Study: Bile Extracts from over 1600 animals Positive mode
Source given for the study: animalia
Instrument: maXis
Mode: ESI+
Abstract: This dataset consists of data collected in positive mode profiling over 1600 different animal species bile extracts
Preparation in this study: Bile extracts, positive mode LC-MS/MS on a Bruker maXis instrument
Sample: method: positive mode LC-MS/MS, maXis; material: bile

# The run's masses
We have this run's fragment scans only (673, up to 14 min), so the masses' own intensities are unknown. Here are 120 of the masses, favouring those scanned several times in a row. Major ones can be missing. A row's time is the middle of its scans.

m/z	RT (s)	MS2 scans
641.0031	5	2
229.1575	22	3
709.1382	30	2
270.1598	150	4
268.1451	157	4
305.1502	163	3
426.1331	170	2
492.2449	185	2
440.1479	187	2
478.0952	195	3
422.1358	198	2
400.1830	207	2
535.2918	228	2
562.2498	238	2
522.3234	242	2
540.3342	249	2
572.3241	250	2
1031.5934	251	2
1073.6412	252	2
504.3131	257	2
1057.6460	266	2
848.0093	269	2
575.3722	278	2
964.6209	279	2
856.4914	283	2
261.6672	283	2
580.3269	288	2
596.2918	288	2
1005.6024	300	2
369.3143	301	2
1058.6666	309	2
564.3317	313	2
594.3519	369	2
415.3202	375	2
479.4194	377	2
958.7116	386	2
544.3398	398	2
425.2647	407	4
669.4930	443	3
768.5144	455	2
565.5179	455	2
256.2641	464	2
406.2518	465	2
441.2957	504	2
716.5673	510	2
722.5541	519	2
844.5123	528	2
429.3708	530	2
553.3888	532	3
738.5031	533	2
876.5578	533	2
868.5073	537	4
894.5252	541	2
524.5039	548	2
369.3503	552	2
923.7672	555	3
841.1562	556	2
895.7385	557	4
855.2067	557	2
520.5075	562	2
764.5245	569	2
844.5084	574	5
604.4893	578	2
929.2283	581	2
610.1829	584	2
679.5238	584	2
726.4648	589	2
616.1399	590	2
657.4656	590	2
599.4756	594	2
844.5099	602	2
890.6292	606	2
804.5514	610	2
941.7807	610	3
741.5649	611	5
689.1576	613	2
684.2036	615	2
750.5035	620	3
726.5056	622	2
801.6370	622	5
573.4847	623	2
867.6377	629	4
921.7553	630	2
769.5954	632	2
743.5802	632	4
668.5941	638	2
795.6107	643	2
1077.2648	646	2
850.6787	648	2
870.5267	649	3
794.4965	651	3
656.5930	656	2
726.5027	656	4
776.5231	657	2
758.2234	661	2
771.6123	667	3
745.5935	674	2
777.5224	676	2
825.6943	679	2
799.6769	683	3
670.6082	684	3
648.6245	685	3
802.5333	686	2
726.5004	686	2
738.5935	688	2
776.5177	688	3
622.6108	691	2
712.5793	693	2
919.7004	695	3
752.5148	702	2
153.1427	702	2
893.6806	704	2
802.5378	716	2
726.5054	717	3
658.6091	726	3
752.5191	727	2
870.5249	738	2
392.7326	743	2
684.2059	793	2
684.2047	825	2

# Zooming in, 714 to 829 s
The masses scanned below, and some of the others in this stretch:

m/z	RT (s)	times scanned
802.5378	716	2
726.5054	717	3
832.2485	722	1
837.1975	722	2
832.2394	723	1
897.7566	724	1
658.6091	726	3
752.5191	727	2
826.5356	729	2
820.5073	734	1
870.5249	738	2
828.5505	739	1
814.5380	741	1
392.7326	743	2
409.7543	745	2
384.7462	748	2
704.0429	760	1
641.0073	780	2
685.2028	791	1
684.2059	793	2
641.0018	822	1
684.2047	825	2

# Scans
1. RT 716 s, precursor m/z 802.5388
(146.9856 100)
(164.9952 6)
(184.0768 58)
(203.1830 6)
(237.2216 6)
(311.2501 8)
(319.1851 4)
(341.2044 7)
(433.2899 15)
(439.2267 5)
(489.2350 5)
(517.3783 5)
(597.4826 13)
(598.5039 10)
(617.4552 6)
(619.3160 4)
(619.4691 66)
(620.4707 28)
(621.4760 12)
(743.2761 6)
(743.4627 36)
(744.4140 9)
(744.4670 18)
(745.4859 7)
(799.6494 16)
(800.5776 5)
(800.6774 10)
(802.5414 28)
Likely the lipid PC 38:8 (C46H76NO8P, [M+H]+).
Peak formulas, by exact mass: 164.9952: C4H6O5P+; 237.2216: C16H29O+; 517.3783: C32H54O3P+; 743.4627: C43H68O8P+ (C3H9N lost); 745.4859: C43H70O8P+ (C3H7N lost); 802.5414: precursor

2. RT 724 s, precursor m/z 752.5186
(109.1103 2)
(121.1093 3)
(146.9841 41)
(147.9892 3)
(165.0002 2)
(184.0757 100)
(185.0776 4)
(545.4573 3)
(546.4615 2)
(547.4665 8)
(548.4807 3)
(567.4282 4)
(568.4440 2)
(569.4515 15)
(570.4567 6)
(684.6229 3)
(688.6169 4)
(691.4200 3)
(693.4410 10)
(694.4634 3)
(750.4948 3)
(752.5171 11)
Tentative composition C42H75NO8P+.
Peak formulas, by exact mass: 146.9841: C4H4O4P+; 752.5171: precursor

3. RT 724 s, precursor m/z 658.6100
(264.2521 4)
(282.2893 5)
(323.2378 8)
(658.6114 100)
Tentative composition C43H80NO3+. A better scan would help confirm this.
Peak formulas, by exact mass: 323.2378: C23H31O+; 658.6114: precursor

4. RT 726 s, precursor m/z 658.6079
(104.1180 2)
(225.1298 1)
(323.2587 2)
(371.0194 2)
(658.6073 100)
Tentative composition C43H80NO3+. A better scan would help confirm this.

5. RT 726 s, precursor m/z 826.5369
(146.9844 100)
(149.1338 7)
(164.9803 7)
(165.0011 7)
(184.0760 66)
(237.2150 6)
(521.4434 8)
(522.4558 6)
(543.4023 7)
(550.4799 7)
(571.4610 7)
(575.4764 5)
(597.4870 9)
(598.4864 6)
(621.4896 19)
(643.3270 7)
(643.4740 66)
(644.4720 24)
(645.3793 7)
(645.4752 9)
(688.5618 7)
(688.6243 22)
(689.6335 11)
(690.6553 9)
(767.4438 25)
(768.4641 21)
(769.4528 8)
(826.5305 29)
A weak lead: PC 40:9;O, C48H78NO9P, [M+H-H2O]+.
Peak formulas, by exact mass: 146.9844: C4H4O4P+; 550.4799: C34H64NO4+; 768.4641: C44H67NO8P+ (C4H10 lost); 826.5305: precursor

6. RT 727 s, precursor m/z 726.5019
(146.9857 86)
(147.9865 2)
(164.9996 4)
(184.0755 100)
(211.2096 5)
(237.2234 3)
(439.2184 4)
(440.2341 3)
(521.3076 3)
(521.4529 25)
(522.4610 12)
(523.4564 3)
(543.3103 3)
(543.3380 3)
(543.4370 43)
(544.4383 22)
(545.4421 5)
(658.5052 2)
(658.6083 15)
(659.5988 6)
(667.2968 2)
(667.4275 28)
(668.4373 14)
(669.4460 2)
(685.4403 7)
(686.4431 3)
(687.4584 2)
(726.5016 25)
Level 4: C38H74NNaO8P+.
Peak formulas, by exact mass: 667.4275: C35H65NaO8P+ (C3H9N lost); 726.5016: precursor

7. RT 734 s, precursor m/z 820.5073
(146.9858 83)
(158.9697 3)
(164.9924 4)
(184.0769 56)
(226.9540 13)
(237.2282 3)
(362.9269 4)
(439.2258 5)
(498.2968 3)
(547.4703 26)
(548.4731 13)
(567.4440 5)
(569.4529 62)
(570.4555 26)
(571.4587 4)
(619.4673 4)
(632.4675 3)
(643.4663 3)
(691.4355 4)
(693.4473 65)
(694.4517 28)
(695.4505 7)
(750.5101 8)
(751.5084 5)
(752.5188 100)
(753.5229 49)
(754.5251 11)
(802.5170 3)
Tentative composition C43H76NNaO10P+. Another ion of the same compound would help confirm this.
Peak formulas, by exact mass: 164.9924: C2H7NaO5P+; 226.9540: C2H5NaO9P+

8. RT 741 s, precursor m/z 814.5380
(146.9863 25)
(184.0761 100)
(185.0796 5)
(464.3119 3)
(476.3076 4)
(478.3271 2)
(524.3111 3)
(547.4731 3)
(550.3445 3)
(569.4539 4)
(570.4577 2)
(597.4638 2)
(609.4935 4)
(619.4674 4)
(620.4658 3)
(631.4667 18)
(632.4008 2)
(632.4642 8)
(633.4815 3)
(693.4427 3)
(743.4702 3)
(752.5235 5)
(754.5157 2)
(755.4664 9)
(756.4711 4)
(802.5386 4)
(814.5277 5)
Tentative composition C45H78NNaO8P+. Class: Glycerophospholipids. Another ion of the same compound would help confirm this.
Peak formulas, by exact mass: 755.4664: C42H69NaO8P+ (C3H9N lost); 814.5277: precursor

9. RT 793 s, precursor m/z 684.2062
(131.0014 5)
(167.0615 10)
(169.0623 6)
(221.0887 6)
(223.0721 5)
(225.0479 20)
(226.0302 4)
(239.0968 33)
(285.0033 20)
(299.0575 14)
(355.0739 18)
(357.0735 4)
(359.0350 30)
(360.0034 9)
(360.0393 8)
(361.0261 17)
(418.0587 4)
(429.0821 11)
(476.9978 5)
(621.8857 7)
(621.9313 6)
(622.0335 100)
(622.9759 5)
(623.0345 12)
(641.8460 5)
Reads as siloxane background ion. A better scan would help confirm this.

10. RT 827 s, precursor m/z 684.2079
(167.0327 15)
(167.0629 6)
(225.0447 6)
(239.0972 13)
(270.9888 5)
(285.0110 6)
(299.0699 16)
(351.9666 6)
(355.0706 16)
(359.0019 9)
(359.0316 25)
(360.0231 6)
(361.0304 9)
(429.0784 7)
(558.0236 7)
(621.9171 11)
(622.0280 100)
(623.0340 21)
Reads as siloxane background ion. A better scan would help confirm this.

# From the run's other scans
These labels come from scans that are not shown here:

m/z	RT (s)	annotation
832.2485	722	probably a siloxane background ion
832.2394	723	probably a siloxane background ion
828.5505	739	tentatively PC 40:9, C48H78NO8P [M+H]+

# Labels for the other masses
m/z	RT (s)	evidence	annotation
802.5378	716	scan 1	likely PC 38:8, C46H76NO8P [M+H]+
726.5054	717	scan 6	C38H74NNaO8P+
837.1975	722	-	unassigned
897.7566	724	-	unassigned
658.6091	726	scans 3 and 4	tentatively C43H80NO3+
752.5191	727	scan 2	tentatively C42H75NO8P+
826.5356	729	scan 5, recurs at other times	tentatively PC 40:9;O, C48H78NO9P [M+H-H2O]+ (perhaps background, or a peak's tail)
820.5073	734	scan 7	tentatively C43H76NNaO10P+
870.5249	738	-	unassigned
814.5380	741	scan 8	tentatively C45H78NNaO8P+
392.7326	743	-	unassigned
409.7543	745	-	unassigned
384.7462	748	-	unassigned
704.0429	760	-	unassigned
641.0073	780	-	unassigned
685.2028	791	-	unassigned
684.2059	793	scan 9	probably a siloxane background ion
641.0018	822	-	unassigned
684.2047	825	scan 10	probably a siloxane background ion